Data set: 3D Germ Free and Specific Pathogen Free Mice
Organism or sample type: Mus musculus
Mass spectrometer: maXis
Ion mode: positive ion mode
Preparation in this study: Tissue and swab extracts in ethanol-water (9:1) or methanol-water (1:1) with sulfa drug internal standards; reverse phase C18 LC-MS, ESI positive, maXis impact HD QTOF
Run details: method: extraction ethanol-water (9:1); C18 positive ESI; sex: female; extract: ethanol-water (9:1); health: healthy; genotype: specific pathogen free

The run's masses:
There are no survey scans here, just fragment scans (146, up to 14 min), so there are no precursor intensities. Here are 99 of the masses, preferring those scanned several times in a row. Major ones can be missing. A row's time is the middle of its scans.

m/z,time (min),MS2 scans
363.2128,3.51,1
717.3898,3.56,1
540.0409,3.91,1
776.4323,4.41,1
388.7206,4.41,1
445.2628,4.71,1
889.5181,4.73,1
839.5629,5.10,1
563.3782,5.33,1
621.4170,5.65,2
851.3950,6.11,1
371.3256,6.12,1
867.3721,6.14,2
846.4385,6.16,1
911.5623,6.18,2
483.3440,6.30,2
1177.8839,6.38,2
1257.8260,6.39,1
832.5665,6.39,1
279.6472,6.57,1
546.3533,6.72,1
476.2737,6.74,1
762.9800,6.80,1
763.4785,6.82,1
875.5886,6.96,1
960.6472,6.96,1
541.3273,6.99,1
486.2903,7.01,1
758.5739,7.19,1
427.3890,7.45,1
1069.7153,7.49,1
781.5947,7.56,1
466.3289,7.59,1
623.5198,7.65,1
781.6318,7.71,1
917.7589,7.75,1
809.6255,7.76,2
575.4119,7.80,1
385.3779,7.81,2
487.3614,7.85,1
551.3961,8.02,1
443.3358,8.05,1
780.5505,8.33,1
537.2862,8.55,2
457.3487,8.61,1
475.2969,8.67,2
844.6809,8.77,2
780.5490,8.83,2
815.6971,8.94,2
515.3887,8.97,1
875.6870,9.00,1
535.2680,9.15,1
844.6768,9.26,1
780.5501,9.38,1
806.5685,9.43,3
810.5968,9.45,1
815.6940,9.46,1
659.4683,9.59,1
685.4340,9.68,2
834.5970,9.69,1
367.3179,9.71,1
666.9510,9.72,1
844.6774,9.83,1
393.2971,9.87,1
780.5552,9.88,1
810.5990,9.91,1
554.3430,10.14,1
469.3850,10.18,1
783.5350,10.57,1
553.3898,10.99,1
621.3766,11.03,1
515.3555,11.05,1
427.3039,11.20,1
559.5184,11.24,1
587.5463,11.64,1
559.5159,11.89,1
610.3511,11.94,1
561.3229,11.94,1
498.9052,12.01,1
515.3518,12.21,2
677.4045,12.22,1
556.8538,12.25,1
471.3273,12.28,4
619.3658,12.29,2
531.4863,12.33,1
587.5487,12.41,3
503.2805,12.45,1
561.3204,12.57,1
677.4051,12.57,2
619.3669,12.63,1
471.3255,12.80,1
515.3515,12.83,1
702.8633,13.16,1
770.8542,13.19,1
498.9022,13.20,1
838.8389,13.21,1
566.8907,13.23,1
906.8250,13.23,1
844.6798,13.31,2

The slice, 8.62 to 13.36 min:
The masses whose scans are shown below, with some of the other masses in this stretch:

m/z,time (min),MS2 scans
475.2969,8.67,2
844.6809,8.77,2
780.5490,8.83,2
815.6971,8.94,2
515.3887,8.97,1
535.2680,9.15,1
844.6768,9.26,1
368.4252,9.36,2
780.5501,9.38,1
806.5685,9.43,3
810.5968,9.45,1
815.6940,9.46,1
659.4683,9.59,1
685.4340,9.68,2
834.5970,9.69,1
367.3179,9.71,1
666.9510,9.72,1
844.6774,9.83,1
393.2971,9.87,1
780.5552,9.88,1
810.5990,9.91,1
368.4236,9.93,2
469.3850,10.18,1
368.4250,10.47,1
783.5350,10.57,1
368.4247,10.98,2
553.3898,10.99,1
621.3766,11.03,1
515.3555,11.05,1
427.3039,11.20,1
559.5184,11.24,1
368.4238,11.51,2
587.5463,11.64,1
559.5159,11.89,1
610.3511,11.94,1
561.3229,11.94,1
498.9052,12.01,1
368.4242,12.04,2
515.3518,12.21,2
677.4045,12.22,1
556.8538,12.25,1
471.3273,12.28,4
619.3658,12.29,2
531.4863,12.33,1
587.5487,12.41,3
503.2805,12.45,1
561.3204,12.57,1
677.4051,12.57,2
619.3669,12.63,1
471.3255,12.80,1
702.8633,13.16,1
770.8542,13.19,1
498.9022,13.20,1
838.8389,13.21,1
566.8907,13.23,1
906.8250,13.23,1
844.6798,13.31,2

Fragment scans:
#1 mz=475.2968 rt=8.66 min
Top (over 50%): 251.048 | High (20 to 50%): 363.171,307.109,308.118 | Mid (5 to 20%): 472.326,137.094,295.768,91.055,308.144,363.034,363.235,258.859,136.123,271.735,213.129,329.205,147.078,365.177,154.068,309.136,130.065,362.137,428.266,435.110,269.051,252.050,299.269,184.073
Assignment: Ion formula probably C28H44O4P+. Likely class: Organic phosphoric acids and derivatives.
Annotated peaks:
m/z 213.129 C15H17O+
m/z 307.109 C16H20O4P+
m/z 308.118 C16H21O4P+•
m/z 363.171 C20H28O4P+
Candidates for C28H43O4P [M+H]+, with the chance of each:
0.20 CC(C)(C)CC(C)(C)c1ccc(OP(=O)(O)Oc2ccc(C(C)(C)CC(C)(C)C)cc2)cc1
0.20 bis(4-tert-butylphenyl) 2-ethylhexyl phosphate, CCCCC(CC)COP(=O)(Oc1ccc(C(C)(C)C)cc1)Oc1ccc(C(C)(C)C)cc1
0.60 other

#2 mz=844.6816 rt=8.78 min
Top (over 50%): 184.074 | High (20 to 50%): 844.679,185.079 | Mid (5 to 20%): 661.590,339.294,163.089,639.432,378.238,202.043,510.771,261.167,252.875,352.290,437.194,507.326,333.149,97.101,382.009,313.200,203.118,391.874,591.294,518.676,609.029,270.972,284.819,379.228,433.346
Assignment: PC 40:1, C48H94NO8P, [M+H]+; phosphatidylcholine by its class-specific fragments.
Annotated peaks:
m/z 97.101 C7H13+
m/z 184.074 C5H15NO4P+
m/z 313.200 C17H29O5+
m/z 339.294 C24H37N+•
m/z 378.238 C22H34O5+•
m/z 379.228 C25H31O3+
m/z 844.679 precursor

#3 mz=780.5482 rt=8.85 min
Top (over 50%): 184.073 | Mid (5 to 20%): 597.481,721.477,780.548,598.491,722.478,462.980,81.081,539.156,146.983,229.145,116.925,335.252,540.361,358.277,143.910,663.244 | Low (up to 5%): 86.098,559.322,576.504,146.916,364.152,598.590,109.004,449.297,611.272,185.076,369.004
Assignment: Likely formula C44H78NO8P ([M+H]+, ion C44H79NO8P+). Likely class: Glycerophospholipids.
Annotated peaks:
m/z 146.983 C4H4O4P+
m/z 184.073 C5H15NO4P+
m/z 229.145 C12H21O4+
m/z 364.152 C15H27NO7P+
m/z 598.590 C41H76NO+
m/z 721.477 C41H70O8P+ (loss of C3H9N)
m/z 722.478 C40H69NO8P+ (loss of C4H10)
m/z 780.548 precursor

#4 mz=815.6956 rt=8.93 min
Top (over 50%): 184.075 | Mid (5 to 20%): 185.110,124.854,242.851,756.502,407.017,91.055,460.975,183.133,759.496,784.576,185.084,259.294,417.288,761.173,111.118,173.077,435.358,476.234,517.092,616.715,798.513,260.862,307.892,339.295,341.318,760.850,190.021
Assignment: Likely the lipid SM 42:1;O2 (C47H95N2O6P, [M+H]+). This scan alone may not settle the call.
Annotated peaks:
m/z 91.055 C7H7+
m/z 184.075 C12H10NO+
m/z 341.318 C20H41N2O2+

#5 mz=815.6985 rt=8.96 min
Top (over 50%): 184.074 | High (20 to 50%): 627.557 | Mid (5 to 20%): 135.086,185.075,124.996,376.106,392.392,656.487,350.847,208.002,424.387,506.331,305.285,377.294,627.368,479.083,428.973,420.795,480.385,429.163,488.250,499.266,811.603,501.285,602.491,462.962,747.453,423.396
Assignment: Level 3: SM 42:1;O2 | C47H95N2O6P | [M+H]+. Sum composition; the individual chains are not resolved.
Annotated peaks:
m/z 184.074 C5H15NO4P+
m/z 305.285 C21H37O+
m/z 602.491 C34H69NO5P+

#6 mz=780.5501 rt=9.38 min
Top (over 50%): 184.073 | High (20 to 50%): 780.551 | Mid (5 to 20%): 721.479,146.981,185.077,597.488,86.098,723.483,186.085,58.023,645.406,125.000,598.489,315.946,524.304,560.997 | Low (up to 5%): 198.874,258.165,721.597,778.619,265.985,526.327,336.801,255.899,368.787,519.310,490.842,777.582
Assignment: Likely the lipid PC 36:5 (C44H78NO8P, [M+H]+).
Annotated peaks:
m/z 125.000 C2H6O4P+
m/z 184.073 C5H15NO4P+
m/z 519.310 C26H48O8P+
m/z 526.327 C28H49NO6P+
m/z 721.479 C41H70O8P+ (loss of C3H9N)
m/z 780.551 precursor

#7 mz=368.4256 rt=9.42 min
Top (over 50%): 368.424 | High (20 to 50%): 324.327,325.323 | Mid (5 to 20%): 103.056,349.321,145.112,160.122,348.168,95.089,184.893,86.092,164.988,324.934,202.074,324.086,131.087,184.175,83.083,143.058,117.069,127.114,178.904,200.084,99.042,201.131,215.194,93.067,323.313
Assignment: Ion formula probably C25H54N+. This scan alone may not settle the call. Much of the strong signal is not assigned to this ion.

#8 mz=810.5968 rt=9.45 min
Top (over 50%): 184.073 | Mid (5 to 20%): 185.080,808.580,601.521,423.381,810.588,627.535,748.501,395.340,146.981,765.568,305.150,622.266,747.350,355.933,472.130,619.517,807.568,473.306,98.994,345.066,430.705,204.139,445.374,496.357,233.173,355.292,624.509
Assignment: Likely the lipid PC 38:4 (C46H84NO8P, [M+H]+).
Annotated peaks:
m/z 184.073 C5H15NO4P+
m/z 185.080 C9H13O4+
m/z 204.139 C13H18NO+
m/z 305.150 C14H26O5P+
m/z 423.381 C27H51O3+
m/z 473.306 C25H46O6P+
m/z 496.357 C28H51NO4P+
m/z 601.521 C39H69O4+
m/z 627.535 C41H71O4+

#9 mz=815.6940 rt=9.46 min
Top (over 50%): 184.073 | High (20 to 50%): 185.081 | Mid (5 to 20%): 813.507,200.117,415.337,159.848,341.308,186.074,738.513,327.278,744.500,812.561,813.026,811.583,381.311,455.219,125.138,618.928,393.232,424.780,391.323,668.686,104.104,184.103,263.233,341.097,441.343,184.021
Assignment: The ion is C47H96N2O6P+. This scan alone may not settle the call.

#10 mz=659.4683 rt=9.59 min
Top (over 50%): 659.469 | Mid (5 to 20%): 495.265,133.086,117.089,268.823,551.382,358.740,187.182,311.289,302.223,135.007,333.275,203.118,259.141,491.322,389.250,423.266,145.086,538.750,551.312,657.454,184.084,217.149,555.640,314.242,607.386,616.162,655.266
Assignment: Ion formula probably C34H68NaO10+. Another ion of the same compound would help confirm this.

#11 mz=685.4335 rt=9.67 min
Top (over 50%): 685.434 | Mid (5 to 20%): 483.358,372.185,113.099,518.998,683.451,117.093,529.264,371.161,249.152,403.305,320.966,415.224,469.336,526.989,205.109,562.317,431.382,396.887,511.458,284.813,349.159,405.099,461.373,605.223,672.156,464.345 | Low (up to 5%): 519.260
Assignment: The ion is C42H63NaO4P+. Another ion of the same compound would help confirm this.

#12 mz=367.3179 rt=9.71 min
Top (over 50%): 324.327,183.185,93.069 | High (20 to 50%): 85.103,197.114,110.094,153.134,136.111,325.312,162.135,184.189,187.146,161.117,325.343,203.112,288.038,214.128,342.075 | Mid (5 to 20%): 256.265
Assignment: By mass alone: 136.111 C9H14N+, 93.069 C7H9+. Formula: undetermined. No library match.

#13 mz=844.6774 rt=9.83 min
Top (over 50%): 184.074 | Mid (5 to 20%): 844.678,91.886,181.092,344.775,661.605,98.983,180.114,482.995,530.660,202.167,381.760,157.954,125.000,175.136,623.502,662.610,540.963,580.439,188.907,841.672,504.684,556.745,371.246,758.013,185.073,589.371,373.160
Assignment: [M+H]+ of PC 40:1, C48H94NO8P (rule-based lipid annotation).
Annotated peaks:
m/z 125.000 C2H6O4P+
m/z 184.074 C5H15NO4P+
m/z 623.502 C34H72O7P+
m/z 662.610 C42H80NO4+
m/z 844.678 precursor

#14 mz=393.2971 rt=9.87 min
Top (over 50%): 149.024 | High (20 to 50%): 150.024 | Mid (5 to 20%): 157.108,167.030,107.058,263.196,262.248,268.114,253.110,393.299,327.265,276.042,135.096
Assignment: The ion is C22H42NaO4+. This scan alone may not settle the call.

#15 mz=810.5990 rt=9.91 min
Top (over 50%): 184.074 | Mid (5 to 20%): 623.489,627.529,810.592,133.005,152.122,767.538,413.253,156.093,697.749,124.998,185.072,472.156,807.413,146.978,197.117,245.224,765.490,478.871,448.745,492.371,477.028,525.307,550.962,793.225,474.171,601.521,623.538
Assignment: Likely the lipid PC 38:4 (C46H84NO8P, [M+H]+).

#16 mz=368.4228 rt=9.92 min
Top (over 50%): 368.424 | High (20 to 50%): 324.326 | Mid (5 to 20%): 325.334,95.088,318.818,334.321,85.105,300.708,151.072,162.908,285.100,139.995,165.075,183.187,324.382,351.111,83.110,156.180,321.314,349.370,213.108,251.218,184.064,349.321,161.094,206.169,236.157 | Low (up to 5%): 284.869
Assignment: Ion formula probably C25H54N+. This scan alone may not settle the call.

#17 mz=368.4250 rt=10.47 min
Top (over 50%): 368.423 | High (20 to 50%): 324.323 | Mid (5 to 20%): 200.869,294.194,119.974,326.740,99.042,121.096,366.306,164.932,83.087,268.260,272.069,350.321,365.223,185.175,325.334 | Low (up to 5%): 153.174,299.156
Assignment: Ion formula probably C25H54N+. This scan alone may not settle the call.

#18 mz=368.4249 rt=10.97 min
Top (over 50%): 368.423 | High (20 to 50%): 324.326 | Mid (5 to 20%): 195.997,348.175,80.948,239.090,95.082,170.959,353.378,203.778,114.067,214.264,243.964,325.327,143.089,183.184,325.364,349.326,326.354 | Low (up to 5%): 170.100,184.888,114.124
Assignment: Ion formula probably C25H54N+. This scan alone may not settle the call.

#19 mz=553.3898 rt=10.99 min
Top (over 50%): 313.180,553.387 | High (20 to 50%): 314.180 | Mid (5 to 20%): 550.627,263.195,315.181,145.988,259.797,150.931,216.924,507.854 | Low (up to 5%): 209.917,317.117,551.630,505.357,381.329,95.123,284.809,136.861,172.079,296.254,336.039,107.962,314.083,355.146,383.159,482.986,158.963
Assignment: Ion formula probably C30H58NaO5S+. This scan alone may not settle the call.
Annotated peaks:
m/z 313.180 C15H30NaO3S+
m/z 553.387 precursor
Candidates for C30H58O5S [M+Na]+, with the chance of each:
0.24 Didodecyl 3,3'-sulphinylbispropionate, CCCCCCCCCCCCOC(=O)CC[S+]([O-])CCC(=O)OCCCCCCCCCCCC
0.76 other

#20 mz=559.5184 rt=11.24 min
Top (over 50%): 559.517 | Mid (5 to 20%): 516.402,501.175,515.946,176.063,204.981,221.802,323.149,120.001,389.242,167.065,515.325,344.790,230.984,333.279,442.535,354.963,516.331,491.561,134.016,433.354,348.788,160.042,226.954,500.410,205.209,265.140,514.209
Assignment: Ion formula probably C34H68N2NaO2+. Another ion of the same compound would help confirm this.

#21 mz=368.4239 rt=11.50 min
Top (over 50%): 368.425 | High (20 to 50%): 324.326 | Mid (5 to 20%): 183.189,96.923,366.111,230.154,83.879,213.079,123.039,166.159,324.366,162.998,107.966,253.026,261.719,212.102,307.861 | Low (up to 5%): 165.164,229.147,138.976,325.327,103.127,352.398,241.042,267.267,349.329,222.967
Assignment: Ion formula probably C25H54N+. This scan alone may not settle the call.

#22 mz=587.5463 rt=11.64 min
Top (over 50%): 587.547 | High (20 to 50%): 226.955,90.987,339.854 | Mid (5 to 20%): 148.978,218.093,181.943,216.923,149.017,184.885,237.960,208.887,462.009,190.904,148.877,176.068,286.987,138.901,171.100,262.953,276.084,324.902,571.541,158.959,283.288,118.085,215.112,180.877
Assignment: Reads as inorganic or metal-containing ion.

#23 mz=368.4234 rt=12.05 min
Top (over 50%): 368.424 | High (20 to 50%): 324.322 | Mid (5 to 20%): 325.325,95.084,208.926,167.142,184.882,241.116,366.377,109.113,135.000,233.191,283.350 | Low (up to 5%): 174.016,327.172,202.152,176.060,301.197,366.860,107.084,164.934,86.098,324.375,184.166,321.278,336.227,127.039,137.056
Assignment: Ion formula probably C25H54N+. This scan alone may not settle the call.

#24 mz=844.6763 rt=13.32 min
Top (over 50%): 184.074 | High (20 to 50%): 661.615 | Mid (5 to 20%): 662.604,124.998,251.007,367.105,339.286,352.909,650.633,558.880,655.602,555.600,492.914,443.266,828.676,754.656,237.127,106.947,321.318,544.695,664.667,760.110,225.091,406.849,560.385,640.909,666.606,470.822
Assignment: Level 3: PC 40:1 | C48H94NO8P | [M+H]+.
Annotated peaks:
m/z 184.074 C5H15NO4P+
m/z 225.091 C15H13O2+
m/z 237.127 C17H17O+
m/z 661.615 C43H81O4+

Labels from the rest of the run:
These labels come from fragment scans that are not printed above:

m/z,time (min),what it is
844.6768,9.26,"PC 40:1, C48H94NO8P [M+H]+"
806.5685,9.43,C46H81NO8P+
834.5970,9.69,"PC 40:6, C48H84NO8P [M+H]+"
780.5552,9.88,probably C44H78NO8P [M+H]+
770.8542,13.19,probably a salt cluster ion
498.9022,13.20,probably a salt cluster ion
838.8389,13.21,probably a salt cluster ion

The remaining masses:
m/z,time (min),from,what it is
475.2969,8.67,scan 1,tentatively C28H44O4P+
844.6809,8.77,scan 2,"PC 40:1, C48H94NO8P [M+H]+"
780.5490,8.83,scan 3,probably C44H78NO8P [M+H]+
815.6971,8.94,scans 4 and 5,"likely SM 42:1;O2, C47H95N2O6P [M+H]+"
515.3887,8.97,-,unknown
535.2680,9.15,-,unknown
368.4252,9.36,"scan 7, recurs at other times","tentatively C25H54N+ (the spectrum may be mixed) (perhaps background, or a peak's tail)"
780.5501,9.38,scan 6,"likely PC 36:5, C44H78NO8P [M+H]+"
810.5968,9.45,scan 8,"likely PC 38:4, C46H84NO8P [M+H]+"
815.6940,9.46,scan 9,probably C47H96N2O6P+
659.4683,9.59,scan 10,tentatively C34H68NaO10+
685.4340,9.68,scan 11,probably C42H63NaO4P+
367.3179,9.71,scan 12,unknown
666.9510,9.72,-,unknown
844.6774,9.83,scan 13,"PC 40:1, C48H94NO8P [M+H]+"
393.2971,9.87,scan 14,probably C22H42NaO4+
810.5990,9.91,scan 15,"likely PC 38:4, C46H84NO8P [M+H]+"
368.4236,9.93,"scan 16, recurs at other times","tentatively C25H54N+ (perhaps background, or a peak's tail)"
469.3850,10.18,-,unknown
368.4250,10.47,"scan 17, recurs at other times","tentatively C25H54N+ (perhaps background, or a peak's tail)"
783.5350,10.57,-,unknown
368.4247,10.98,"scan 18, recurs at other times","tentatively C25H54N+ (perhaps background, or a peak's tail)"
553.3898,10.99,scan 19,tentatively C30H58NaO5S+
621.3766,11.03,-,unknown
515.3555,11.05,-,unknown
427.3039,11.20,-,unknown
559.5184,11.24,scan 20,tentatively C34H68N2NaO2+
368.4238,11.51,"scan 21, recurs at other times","tentatively C25H54N+ (perhaps background, or a peak's tail)"
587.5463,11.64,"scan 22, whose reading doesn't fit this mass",unknown
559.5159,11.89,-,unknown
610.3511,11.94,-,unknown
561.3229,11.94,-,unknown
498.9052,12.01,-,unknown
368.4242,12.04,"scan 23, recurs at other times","tentatively C25H54N+ (perhaps background, or a peak's tail)"
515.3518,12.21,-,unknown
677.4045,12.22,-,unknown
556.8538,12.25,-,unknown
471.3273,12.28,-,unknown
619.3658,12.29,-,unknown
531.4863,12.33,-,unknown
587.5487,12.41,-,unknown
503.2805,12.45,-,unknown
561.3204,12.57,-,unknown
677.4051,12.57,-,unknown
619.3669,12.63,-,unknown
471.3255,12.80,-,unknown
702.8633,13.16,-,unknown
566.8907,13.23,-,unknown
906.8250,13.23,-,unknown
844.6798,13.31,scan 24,"PC 40:1, C48H94NO8P [M+H]+"